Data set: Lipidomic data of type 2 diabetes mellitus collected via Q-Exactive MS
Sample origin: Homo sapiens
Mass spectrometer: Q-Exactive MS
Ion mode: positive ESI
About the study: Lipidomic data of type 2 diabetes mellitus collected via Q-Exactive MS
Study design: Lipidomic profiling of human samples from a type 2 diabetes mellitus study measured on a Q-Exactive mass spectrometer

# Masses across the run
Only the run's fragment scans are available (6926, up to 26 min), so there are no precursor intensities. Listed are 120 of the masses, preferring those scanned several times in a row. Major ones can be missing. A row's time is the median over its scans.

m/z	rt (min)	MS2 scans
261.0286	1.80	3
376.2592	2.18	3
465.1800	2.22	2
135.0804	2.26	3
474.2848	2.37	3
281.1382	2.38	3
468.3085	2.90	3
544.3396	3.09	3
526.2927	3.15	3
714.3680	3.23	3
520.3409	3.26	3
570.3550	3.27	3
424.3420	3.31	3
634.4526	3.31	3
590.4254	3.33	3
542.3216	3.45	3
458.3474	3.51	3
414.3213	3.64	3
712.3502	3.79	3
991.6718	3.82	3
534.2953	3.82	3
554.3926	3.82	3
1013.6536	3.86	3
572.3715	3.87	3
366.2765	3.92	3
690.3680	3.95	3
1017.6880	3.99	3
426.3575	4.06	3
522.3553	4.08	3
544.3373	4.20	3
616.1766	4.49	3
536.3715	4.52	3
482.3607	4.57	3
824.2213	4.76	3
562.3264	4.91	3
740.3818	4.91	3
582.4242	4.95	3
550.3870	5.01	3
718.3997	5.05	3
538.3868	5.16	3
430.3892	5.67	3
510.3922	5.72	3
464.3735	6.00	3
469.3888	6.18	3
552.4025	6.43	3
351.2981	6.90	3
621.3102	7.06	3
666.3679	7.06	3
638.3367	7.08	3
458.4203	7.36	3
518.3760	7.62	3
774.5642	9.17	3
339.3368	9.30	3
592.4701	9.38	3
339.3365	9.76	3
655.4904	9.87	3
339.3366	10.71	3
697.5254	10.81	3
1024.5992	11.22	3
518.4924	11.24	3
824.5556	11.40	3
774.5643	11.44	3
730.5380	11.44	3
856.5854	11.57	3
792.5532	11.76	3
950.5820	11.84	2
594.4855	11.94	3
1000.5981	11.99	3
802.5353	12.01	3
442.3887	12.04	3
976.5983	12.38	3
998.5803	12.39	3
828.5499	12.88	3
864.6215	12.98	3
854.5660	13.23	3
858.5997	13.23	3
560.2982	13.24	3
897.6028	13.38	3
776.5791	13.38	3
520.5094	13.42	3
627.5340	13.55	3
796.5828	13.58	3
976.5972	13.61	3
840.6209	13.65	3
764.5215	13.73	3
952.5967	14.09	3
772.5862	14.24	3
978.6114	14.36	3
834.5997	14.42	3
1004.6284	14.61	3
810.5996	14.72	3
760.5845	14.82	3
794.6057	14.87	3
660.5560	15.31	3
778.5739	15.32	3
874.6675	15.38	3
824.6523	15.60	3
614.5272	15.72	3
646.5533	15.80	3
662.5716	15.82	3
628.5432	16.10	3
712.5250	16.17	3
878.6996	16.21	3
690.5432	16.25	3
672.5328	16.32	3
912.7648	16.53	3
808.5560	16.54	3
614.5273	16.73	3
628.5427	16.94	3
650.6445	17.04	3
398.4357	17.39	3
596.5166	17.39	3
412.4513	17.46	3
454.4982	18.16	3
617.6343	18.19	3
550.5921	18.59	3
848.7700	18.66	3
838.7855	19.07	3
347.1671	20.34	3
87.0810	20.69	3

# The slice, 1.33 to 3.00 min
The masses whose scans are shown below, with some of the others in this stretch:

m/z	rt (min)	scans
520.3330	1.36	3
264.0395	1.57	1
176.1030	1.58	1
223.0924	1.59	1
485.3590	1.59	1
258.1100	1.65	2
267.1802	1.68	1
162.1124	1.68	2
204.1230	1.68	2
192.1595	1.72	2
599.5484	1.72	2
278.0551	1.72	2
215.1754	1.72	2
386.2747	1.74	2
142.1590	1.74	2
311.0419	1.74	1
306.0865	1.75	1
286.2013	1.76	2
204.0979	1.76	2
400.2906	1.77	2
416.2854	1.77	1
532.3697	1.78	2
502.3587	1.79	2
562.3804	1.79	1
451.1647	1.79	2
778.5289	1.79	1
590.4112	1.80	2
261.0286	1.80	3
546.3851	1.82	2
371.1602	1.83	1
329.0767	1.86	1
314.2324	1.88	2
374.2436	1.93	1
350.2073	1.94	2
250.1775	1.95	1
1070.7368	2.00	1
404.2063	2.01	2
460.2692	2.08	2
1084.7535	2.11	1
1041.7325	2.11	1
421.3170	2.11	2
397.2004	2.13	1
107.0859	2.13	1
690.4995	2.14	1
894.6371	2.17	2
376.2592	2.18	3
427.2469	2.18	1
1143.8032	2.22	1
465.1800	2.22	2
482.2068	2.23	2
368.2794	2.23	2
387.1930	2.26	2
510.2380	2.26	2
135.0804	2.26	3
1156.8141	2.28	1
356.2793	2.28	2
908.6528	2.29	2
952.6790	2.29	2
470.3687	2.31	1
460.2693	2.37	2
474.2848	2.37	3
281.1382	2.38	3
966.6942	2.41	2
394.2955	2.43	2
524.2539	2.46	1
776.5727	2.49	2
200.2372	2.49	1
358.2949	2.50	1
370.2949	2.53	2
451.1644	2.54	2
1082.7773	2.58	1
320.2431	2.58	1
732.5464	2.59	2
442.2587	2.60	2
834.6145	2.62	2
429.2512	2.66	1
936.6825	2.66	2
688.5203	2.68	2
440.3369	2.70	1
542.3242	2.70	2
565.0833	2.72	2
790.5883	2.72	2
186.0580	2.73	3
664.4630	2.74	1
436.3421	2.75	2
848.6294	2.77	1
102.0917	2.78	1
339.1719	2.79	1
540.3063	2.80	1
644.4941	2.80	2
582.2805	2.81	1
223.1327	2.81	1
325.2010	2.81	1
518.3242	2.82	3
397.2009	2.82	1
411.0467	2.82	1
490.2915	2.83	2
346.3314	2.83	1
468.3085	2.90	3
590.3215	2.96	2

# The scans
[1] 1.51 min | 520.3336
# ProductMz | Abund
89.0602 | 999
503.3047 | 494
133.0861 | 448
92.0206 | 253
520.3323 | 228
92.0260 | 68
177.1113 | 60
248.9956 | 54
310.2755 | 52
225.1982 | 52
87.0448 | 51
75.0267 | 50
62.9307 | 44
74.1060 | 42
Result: Fragments with one fitting formula: 133.0861 C6H13O3+, 89.0602 C4H9O2+, 87.0448 C4H7O2+. No formula scored well. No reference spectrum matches.

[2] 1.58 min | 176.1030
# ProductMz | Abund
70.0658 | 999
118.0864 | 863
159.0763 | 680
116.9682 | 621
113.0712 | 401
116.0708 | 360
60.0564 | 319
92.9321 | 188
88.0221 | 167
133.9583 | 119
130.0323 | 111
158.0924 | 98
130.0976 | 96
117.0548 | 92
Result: Likely formula C6H13N3O3 ([M+H]+, ion C6H14N3O3+).
Ranked candidates for C6H13N3O3 [M+H]+: Citrulline, NC(=O)NCCCC(N)C(=O)O: 22%; not listed: 78%
Peaks: 70.0658 C4H8N+; 113.0712 C5H9N2O+ loss of CH5NO2; 116.0708 C5H10NO2+ loss of CH4N2O; 117.0548 C5H9O3+ loss of CH5N3; 118.0864 C5H12NO2+ loss of CH2N2O; 130.0976 C5H12N3O+ loss of CH2O2; 158.0924 C6H12N3O2+ loss of H2O; 159.0763 C6H11N2O3+ loss of NH3

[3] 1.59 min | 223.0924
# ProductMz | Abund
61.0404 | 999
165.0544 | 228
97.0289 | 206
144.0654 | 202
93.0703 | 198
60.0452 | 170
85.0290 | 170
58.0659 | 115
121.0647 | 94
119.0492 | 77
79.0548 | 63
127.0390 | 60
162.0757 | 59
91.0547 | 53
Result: Likely formula C7H14N2O6 ([M+H]+, ion C7H15N2O6+). Class: Organooxygen compounds.
Ranked candidates for C7H14N2O6 [M+H]+: NC(=O)NC1OC(CO)C(O)C(O)C1O: 49%; not listed: 51%
Peaks: 58.0659 C3H8N+; 60.0452 C2H6NO+; 79.0548 C6H7+; 85.0290 C4H5O2+; 97.0289 C5H5O2+; 127.0390 C6H7O3+; 144.0654 C6H10NO3+ loss of CH5NO3; 162.0757 C6H12NO4+ loss of CH3NO2

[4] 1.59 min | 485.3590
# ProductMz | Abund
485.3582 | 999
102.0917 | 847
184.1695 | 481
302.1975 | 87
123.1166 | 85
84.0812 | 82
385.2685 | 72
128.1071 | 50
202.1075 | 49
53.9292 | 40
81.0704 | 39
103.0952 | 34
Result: Likely formula C26H48N2O6 ([M+H]+, ion C26H49N2O6+).
Ranked candidates for C26H48N2O6 [M+H]+: CC1(C)CC(OC(=O)CCC(=O)OC2CC(C)(C)N(CCO)C(C)(C)C2)CC(C)(C)N1CCO: 49%; CCON1C(C)(C)CC(OC(=O)CCC(=O)OC2CC(C)(C)N(OCC)C(C)(C)C2)CC1(C)C: 5%; not listed: 46%
Peaks: 81.0704 C6H9+; 84.0812 C5H10N+; 102.0917 C5H12NO+; 123.1166 C9H15+; 128.1071 C7H14NO+; 184.1695 C11H22NO+; 202.1075 C9H16NO4+; 302.1975 C15H28NO5+; 485.3582 precursor

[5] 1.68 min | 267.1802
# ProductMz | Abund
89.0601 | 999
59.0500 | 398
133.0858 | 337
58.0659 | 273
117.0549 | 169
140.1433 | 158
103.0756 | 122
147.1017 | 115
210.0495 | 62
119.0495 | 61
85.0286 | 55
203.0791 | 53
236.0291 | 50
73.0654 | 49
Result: Likely formula C12H26O6 ([M+H]+, ion C12H27O6+).
Ranked candidates for C12H26O6 [M+H]+: CC(O)COCCOCCOCCOCC(C)O: 8%; CC(CO)OCCOCCOCCOC(C)CO: 5%; OCCCOCCOCCOCCOCCCO: 5%; CC(CO)OCC(C)OCCOCCOCCO (in silico): 4%; CC(O)COC(C)COCCOCCOCCO (in silico): 3%; not listed: 75%
Peaks: 59.0500 C3H7O+; 73.0654 C4H9O+; 85.0286 C4H5O2+; 89.0601 C4H9O2+; 103.0756 C5H11O2+; 117.0549 C5H9O3+; 119.0495 C8H7O+; 133.0858 C6H13O3+; 147.1017 C7H15O3+

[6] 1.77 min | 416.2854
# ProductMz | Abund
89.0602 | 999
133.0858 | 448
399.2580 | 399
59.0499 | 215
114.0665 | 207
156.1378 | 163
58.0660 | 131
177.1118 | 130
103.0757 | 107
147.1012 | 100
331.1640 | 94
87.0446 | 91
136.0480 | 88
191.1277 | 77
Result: Likely formula C18H38O9 ([M+NH4]+, ion C18H42NO9+).
Ranked candidates for C18H38O9 [M+NH4]+: COCCOCCOCCOCCOCCOCCOCCOCCOC: 20%; COCCOCCCOCCOCCOCCOCCOCCOCCO: 4%; not listed: 76%
Peaks: 59.0499 C3H7O+; 87.0446 C4H7O2+; 89.0602 C4H9O2+; 103.0757 C5H11O2+; 133.0858 C6H13O3+; 147.1012 C7H15O3+; 156.1378 C9H18NO+; 177.1118 C8H17O4+; 191.1277 C9H19O4+

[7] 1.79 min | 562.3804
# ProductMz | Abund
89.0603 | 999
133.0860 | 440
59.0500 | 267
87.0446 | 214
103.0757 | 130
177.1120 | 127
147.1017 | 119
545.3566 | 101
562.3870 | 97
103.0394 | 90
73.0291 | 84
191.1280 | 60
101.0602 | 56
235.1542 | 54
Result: Likely formula C25H52O12 ([M+NH4]+, ion C25H56NO12+). Class: Organooxygen compounds.
Ranked candidates for C25H52O12 [M+NH4]+: CC(C)OCCOCCOCCOCCOCCOCCOCCOCCOCCOCCOCCO: 6%; CCOCCOCCOCCOCCOCCOCCOCCOCCOCCOCCOCCOC: 5%; CC(COCCOCCOCCOCCOCCO)OCC(C)OCC(C)OCCOCCOCCO (in silico): 4%; not listed: 85%
Peaks: 59.0500 C3H7O+; 73.0291 C3H5O2+; 87.0446 C4H7O2+; 89.0603 C4H9O2+; 101.0602 C5H9O2+; 103.0394 C4H7O3+; 103.0757 C5H11O2+; 133.0860 C6H13O3+; 147.1017 C7H15O3+; 177.1120 C8H17O4+; 191.1280 C9H19O4+; 235.1542 C11H23O5+; 545.3566 C25H53O12+ loss of NH3; 562.3870 precursor

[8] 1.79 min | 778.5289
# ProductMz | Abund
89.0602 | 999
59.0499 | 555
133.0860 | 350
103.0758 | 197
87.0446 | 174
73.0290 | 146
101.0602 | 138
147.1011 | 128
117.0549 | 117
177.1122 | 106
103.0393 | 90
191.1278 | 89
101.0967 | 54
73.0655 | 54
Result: Fragments with one fitting formula: 133.0860 C6H13O3+, 117.0549 C5H9O3+, 103.0758 C5H11O2+, 103.0393 C4H7O3+, 101.0967 C6H13O+, 101.0602 C5H9O2+, 89.0602 C4H9O2+, 87.0446 C4H7O2+, 73.0655 C4H9O+, 73.0290 C3H5O2+. No formula scored well. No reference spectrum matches.

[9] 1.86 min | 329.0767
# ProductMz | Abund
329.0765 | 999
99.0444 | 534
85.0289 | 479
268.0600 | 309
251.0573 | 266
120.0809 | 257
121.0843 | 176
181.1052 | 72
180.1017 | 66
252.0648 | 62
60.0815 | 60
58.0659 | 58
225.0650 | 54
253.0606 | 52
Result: Fragments with one fitting formula: 120.0809 C8H10N+, 99.0444 C5H7O2+, 85.0289 C4H5O2+. No formula scored well. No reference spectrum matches.

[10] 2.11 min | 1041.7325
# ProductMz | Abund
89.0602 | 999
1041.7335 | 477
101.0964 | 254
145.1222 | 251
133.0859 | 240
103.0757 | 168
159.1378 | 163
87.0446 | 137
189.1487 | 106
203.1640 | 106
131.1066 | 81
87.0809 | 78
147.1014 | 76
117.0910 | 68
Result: Fragments with one fitting formula: 133.0859 C6H13O3+, 131.1066 C7H15O2+, 117.0910 C6H13O2+, 103.0757 C5H11O2+, 101.0964 C6H13O+, 89.0602 C4H9O2+, 87.0809 C5H11O+, 87.0446 C4H7O2+. No formula scored well. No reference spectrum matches.

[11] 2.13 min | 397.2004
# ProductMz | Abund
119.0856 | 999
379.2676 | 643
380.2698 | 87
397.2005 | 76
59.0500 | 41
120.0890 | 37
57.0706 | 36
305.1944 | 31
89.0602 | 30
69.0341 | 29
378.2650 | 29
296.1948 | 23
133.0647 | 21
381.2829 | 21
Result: Best ion formula, uncertain: C24H29O5+.
Peaks: 59.0500 C3H7O+; 119.0856 C9H11+; 397.2005 precursor

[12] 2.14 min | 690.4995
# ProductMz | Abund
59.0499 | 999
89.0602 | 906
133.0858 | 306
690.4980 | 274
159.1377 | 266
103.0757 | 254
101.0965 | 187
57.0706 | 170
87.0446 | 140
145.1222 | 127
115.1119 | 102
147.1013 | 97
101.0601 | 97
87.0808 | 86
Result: Likely formula C33H68O13 ([M+NH4]+, ion C33H72NO13+). Class: Organooxygen compounds.
Peaks: 57.0706 C4H9+; 59.0499 C3H7O+; 87.0446 C4H7O2+; 87.0808 C5H11O+; 89.0602 C4H9O2+; 101.0601 C5H9O2+; 101.0965 C6H13O+; 103.0757 C5H11O2+; 115.1119 C7H15O+; 133.0858 C6H13O3+; 145.1222 C8H17O2+; 147.1013 C7H15O3+; 159.1377 C9H19O2+; 690.4980 precursor

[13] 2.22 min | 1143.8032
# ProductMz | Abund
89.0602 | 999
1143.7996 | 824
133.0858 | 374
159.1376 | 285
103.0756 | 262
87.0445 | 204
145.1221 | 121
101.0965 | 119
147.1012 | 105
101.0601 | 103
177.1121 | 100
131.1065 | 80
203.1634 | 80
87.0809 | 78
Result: Fragments with one fitting formula: 103.0756 C5H11O2+, 101.0965 C6H13O+, 101.0601 C5H9O2+, 89.0602 C4H9O2+, 87.0809 C5H11O+, 87.0445 C4H7O2+. No formula scored well. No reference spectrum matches.

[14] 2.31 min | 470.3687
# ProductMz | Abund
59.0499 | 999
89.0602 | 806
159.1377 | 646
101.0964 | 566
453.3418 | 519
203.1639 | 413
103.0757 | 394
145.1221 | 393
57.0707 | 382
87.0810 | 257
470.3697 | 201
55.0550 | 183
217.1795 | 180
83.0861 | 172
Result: Likely formula C23H48O8 ([M+NH4]+, ion C23H52NO8+).
Ranked candidates for C23H48O8 [M+NH4]+: CCCCOCCCOCCOCCOCCOCCOCCOCCOCCCC (in silico): 8%; CCCCCOCCOCCOCCOCCOCCOCCOCCOCCCC: 4%; not listed: 88%
Peaks: 55.0550 C4H7+; 57.0707 C4H9+; 59.0499 C3H7O+; 83.0861 C6H11+; 87.0810 C5H11O+; 89.0602 C4H9O2+; 101.0964 C6H13O+; 103.0757 C5H11O2+; 145.1221 C8H17O2+; 159.1377 C9H19O2+; 203.1639 C11H23O3+; 217.1795 C12H25O3+; 470.3697 precursor

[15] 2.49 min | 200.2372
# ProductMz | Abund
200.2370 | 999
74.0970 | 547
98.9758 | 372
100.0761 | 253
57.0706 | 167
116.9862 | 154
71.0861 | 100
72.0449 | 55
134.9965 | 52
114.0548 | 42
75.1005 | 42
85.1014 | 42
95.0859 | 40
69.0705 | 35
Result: Composition C13H30N+; not identified further.

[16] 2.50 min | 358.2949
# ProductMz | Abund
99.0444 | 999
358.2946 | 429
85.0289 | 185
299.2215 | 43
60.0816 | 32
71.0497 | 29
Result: Composition C20H40NO4+; not identified further.
Peaks: 85.0289 C4H5O2+; 99.0444 C5H7O2+; 358.2946 precursor

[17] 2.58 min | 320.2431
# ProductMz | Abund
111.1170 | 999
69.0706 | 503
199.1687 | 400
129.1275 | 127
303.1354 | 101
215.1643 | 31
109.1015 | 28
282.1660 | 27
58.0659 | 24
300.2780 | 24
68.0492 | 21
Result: Likely formula C16H30O5 ([M+NH4]+, ion C16H34NO5+).
Peaks: 69.0706 C5H9+; 111.1170 C8H15+; 129.1275 C8H17O+

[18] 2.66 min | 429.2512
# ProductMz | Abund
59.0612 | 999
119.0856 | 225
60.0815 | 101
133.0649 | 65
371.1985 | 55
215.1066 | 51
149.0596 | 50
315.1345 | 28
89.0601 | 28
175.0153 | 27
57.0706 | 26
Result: Fragments with one fitting formula: 119.0856 C9H11+, 60.0815 C3H10N+. No formula scored well. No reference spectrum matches.

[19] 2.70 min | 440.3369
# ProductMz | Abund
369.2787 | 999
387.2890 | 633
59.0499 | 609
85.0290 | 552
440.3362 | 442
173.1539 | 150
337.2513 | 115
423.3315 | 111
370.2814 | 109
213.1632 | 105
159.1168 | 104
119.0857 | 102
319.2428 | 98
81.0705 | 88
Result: Level 3: CAR 18:2;O | C25H45NO5 | [M+H]+.
Peaks: 59.0499 C3H7O+; 81.0705 C6H9+; 85.0290 C4H5O2+; 119.0857 C9H11+; 159.1168 C12H15+; 173.1539 C10H21O2+; 369.2787 C25H37O2+; 440.3362 precursor

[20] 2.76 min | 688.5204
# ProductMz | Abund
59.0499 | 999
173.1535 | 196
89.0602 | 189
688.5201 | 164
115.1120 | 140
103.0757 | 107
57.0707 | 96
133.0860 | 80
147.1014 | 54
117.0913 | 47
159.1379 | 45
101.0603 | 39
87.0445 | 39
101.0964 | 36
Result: Likely formula C34H70O12 ([M+NH4]+, ion C34H74NO12+). Class: Organooxygen compounds.
Ranked candidates for C34H70O12 [M+NH4]+: CCCCOCC(C)OCC(C)OCC(C)OCC(C)OCC(C)OCC(C)OCC(C)OCCOCCOCCOCCOC (in silico): 12%; CCCCOCC(C)OCC(C)OCC(C)OCC(C)OCC(C)OCC(C)OCC(C)OCC(C)OCCOCCOCCO (in silico): 6%; not listed: 82%
Peaks: 57.0707 C4H9+; 59.0499 C3H7O+; 89.0602 C4H9O2+; 103.0757 C5H11O2+; 115.1120 C7H15O+; 117.0913 C6H13O2+; 133.0860 C6H13O3+; 147.1014 C7H15O3+; 159.1379 C9H19O2+; 173.1535 C10H21O2+; 688.5201 precursor

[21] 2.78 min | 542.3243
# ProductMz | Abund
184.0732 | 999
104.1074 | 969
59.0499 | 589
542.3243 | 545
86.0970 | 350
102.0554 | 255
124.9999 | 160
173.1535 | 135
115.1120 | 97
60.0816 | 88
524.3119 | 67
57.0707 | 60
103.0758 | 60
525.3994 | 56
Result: Tentatively the lipid LPC 20:5 (C28H48NO7P, [M+H]+).
Peaks: 57.0707 C4H9+; 59.0499 C3H7O+; 60.0816 C3H10N+; 86.0970 C5H12N+; 102.0554 C4H8NO2+; 103.0758 C5H11O2+; 104.1074 C5H14NO+; 115.1120 C7H15O+; 124.9999 C2H6O4P+; 173.1535 C10H21O2+; 184.0732 C5H15NO4P+; 542.3243 precursor

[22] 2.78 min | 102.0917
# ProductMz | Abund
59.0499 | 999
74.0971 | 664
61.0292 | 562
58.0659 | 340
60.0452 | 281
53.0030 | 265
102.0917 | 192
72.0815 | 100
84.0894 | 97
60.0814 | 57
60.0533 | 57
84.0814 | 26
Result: Best ion formula, uncertain: C5H12NO+.
Peaks: 58.0659 C3H8N+ loss of C2H4O; 59.0499 C3H7O+ loss of C2H5N; 60.0452 C2H6NO+ loss of C3H6; 60.0814 C3H10N+ loss of C2H2O; 72.0815 C4H10N+ loss of CH2O; 74.0971 C4H12N+ loss of CO; 102.0917 precursor

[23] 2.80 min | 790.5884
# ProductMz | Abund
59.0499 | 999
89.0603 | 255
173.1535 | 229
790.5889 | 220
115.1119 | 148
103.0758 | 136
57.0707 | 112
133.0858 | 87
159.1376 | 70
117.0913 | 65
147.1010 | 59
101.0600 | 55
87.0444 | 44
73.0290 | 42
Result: Likely formula C39H80O14 ([M+NH4]+, ion C39H84NO14+).
Peaks: 57.0707 C4H9+; 59.0499 C3H7O+; 73.0290 C3H5O2+; 87.0444 C4H7O2+; 89.0603 C4H9O2+; 101.0600 C5H9O2+; 103.0758 C5H11O2+; 115.1119 C7H15O+; 117.0913 C6H13O2+; 133.0858 C6H13O3+; 159.1376 C9H19O2+; 173.1535 C10H21O2+; 790.5889 precursor

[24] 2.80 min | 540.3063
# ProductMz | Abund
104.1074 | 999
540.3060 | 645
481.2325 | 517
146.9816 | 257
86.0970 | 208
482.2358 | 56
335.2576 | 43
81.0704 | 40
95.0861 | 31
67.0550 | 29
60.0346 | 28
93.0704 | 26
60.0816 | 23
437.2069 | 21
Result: Likely formula C26H48NO7P ([M+Na]+, ion C26H48NNaO7P+).
Peaks: 81.0704 C6H9+; 86.0970 C5H12N+; 104.1074 C5H14NO+; 146.9816 C2H5NaO4P+; 335.2576 C19H36NaO3+; 481.2325 C23H39NaO7P+ loss of C3H9N; 540.3060 precursor

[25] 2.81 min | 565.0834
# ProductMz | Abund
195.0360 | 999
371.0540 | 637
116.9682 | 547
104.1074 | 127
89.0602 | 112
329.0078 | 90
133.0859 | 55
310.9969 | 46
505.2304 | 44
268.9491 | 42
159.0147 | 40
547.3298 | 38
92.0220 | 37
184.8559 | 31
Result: Fragments with one fitting formula: 133.0859 C6H13O3+, 104.1074 C5H14NO+, 89.0602 C4H9O2+. No formula scored well. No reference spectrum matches.

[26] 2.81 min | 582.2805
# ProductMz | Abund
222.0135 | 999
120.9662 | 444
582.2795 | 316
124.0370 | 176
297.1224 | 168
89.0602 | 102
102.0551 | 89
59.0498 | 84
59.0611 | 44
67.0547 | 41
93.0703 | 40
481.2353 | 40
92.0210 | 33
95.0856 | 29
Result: Likely formula C27H46NO9P ([M+Na]+, ion C27H46NNaO9P+).
Ranked candidates for C27H46NO9P [M+Na]+: CCCCCC=CCC=CCC=CCC=CCCCC(=O)OC(CO)COP(=O)(O)OCC(N)C(=O)OC (in silico): 4%; CCCCCC=CCC=CCC=CCC=CCCCC(=O)OC(CO)COP(=O)(O)OCCNCC(=O)O (in silico): 3%; CCCCCC=CCC=CCC=CCC=CCCCC(=O)OCC(O)COP(=O)(O)OCCNCC(=O)O (in silico): 3%; not listed: 90%
Peaks: 59.0498 C3H7O+; 67.0547 C5H7+; 89.0602 C4H9O2+; 102.0551 C4H8NO2+; 124.0370 C4H7NNaO2+; 297.1224 C14H19NO6+•; 582.2795 precursor

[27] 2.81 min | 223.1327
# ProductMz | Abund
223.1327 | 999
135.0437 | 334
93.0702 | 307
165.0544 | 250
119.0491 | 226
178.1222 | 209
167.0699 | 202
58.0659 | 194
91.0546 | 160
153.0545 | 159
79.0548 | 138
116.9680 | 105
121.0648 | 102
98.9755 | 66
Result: Likely formula C13H18O3 ([M+H]+, ion C13H19O3+).
Peaks: 79.0548 C6H7+; 91.0546 C7H7+; 93.0702 C7H9+; 119.0491 C8H7O+; 121.0648 C8H9O+; 135.0437 C8H7O2+ loss of C5H12O; 153.0545 C8H9O3+ loss of C5H10; 165.0544 C9H9O3+ loss of C4H10; 167.0699 C9H11O3+ loss of C4H8; 223.1327 precursor

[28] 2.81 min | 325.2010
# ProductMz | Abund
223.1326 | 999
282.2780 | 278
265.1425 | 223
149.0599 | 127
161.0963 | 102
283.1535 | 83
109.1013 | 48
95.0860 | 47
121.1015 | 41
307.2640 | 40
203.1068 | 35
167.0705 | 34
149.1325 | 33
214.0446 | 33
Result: Best ion formula, uncertain: C18H29O5+. The call may need more than this one scan.
Peaks: 95.0860 C7H11+; 109.1013 C8H13+; 121.1015 C9H13+; 149.0599 C9H9O2+; 161.0963 C11H13O+; 223.1326 C13H19O3+

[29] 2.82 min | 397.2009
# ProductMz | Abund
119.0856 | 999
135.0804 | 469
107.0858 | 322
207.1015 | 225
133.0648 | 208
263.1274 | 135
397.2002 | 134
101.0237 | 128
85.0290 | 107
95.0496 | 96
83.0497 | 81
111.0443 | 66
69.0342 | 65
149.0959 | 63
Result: Likely formula C24H28O5 ([M+H]+, ion C24H29O5+).
Peaks: 69.0342 C4H5O+; 83.0497 C5H7O+; 85.0290 C4H5O2+; 95.0496 C6H7O+; 101.0237 C4H5O3+; 107.0858 C8H11+; 111.0443 C6H7O2+; 119.0856 C9H11+; 133.0648 C9H9O+; 135.0804 C9H11O+; 149.0959 C10H13O+; 207.1015 C12H15O3+; 397.2002 precursor

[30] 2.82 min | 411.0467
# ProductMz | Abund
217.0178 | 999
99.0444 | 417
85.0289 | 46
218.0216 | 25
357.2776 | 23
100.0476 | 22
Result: Fragments with one fitting formula: 99.0444 C5H7O2+. Candidate ion formulas, none certain: C17H11ClF3N4O3+ 0.15. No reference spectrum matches.

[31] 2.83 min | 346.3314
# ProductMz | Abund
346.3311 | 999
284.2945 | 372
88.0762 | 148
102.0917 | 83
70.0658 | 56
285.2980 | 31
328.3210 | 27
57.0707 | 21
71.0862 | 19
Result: Composition C20H44NO3+; not identified further.

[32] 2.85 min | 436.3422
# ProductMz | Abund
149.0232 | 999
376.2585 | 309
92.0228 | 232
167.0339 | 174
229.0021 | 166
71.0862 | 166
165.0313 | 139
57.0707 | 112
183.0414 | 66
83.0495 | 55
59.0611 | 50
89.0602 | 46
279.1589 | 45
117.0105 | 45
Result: Likely formula C26H42O4 ([M+NH4]+, ion C26H46NO4+). Class: Benzene and substituted derivatives.
Peaks: 57.0707 C4H9+; 71.0862 C5H11+; 83.0495 C5H7O+; 149.0232 C8H5O3+; 167.0339 C8H7O4+

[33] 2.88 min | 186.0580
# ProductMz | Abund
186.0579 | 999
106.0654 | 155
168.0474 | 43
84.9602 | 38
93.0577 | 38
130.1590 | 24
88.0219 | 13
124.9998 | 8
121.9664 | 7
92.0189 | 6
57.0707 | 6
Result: Best ion formula, uncertain: C8H12NO2S+.
Peaks: 88.0219 C3H6NS+ loss of C5H6O2; 93.0577 C6H7N+•; 106.0654 C7H8N+ loss of CH4O2S; 168.0474 C8H10NOS+ loss of H2O; 186.0579 precursor

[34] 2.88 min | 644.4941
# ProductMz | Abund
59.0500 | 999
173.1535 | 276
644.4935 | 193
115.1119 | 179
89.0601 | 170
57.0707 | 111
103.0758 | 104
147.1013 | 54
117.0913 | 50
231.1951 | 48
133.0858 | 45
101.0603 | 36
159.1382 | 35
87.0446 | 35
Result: Likely formula C32H66O11 ([M+NH4]+, ion C32H70NO11+).
Peaks: 57.0707 C4H9+; 59.0500 C3H7O+; 89.0601 C4H9O2+; 103.0758 C5H11O2+; 115.1119 C7H15O+; 117.0913 C6H13O2+; 133.0858 C6H13O3+; 147.1013 C7H15O3+; 173.1535 C10H21O2+; 644.4935 precursor

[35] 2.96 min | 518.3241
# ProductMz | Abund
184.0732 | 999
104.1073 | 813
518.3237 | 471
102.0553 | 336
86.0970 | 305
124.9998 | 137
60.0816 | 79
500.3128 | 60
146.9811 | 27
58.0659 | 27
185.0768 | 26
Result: Likely formula C26H48NO7P ([M+H]+, ion C26H49NO7P+).
Peaks: 60.0816 C3H10N+; 86.0970 C5H12N+; 102.0553 C4H8NO2+; 104.1073 C5H14NO+; 124.9998 C2H6O4P+; 184.0732 C5H15NO4P+; 518.3237 precursor

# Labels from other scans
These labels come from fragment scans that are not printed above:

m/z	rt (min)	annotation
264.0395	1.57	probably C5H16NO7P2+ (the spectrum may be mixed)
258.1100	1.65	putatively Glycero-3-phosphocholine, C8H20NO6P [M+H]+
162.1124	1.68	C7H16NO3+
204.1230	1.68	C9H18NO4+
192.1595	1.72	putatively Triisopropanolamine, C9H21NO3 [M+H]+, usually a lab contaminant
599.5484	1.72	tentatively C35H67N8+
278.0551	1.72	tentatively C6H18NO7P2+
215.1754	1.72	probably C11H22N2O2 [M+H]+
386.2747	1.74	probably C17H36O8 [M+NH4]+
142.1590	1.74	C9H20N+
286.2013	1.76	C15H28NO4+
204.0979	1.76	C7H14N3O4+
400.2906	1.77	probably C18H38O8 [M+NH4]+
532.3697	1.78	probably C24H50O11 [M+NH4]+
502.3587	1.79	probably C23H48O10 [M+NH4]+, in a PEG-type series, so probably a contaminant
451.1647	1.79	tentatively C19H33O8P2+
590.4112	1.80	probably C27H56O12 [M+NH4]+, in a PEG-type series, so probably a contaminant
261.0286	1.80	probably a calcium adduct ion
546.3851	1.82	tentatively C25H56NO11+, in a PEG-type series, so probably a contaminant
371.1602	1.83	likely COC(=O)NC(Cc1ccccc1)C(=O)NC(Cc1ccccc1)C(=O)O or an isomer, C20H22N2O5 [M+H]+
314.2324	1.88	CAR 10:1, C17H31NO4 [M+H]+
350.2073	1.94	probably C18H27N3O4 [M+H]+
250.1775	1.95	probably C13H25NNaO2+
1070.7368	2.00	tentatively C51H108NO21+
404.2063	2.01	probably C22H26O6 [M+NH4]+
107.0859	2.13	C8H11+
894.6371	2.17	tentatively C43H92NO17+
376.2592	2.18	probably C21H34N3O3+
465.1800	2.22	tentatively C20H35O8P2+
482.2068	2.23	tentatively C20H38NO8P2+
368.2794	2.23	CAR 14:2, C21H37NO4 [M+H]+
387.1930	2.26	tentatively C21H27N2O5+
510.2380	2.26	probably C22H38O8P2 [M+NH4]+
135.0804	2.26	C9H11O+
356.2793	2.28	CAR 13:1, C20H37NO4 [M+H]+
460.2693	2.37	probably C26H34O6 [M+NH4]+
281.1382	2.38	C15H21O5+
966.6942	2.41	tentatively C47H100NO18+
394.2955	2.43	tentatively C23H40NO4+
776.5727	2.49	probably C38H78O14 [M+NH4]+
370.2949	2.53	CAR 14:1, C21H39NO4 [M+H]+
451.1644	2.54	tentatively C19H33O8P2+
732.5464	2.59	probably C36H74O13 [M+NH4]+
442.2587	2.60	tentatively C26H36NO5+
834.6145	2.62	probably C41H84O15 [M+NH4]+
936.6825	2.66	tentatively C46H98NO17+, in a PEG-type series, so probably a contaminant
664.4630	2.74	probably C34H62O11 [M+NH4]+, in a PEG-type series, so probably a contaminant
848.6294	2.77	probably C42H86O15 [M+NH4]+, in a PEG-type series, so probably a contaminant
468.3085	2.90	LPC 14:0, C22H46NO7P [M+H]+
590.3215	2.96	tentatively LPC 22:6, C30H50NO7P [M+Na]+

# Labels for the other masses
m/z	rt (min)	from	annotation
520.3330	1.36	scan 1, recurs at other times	not assigned (perhaps background, or a peak's tail)
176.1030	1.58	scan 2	probably C6H13N3O3 [M+H]+
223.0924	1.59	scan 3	probably C7H14N2O6 [M+H]+
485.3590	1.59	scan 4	probably C26H48N2O6 [M+H]+
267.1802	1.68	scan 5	probably C12H26O6 [M+H]+
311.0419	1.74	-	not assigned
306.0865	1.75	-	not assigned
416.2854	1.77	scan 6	probably C18H38O9 [M+NH4]+
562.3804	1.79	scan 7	probably C25H52O12 [M+NH4]+
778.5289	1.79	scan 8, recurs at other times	not assigned (perhaps background, or a peak's tail)
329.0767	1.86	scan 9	not assigned
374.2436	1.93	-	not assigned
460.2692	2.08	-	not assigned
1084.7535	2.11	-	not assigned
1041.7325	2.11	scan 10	not assigned
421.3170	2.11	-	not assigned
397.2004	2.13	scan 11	tentatively C24H29O5+
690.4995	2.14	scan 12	probably C33H68O13 [M+NH4]+
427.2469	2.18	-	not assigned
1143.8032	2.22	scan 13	not assigned
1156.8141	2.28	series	probably a PEG-type polymer or detergent, one of a series with steps of C2H4O
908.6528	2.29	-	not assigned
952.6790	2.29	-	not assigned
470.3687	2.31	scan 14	probably C23H48O8 [M+NH4]+
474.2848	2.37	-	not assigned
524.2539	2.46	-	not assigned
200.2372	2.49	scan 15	probably C13H30N+
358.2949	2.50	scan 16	C20H40NO4+
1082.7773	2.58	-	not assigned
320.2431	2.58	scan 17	probably C16H30O5 [M+NH4]+
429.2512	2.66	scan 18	not assigned
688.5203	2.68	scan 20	probably C34H70O12 [M+NH4]+
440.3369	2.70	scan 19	CAR 18:2;O, C25H45NO5 [M+H]+
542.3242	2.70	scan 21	tentatively LPC 20:5, C28H48NO7P [M+H]+
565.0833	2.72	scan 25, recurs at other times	not assigned (perhaps background, or a peak's tail)
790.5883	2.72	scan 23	probably C39H80O14 [M+NH4]+
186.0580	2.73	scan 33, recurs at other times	tentatively C8H12NO2S+ (perhaps background, or a peak's tail)
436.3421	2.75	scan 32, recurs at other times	probably C26H42O4 [M+NH4]+ (perhaps background, or a peak's tail)
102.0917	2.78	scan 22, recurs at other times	tentatively C5H12NO+ (perhaps background, or a peak's tail)
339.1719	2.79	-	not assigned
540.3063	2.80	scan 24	probably C26H48NO7P [M+Na]+
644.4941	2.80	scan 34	probably C32H66O11 [M+NH4]+
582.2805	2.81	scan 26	probably C27H46NO9P [M+Na]+
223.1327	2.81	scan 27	probably C13H18O3 [M+H]+
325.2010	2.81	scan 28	tentatively C18H29O5+
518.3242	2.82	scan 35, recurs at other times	probably C26H48NO7P [M+H]+ (perhaps background, or a peak's tail)
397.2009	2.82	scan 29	probably C24H28O5 [M+H]+
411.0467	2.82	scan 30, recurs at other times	not assigned (perhaps background, or a peak's tail)
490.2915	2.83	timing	probably [M+Na]+ of the molecule that gives 468.3085 (LPC 14:0)
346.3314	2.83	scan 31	probably C20H44NO3+

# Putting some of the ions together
- At 2.90 min, 2 masses probably come from one molecule, LPC 14:0 (C22H46NO7P): 468.3085 [M+H]+ and 490.2915 [M+Na]+.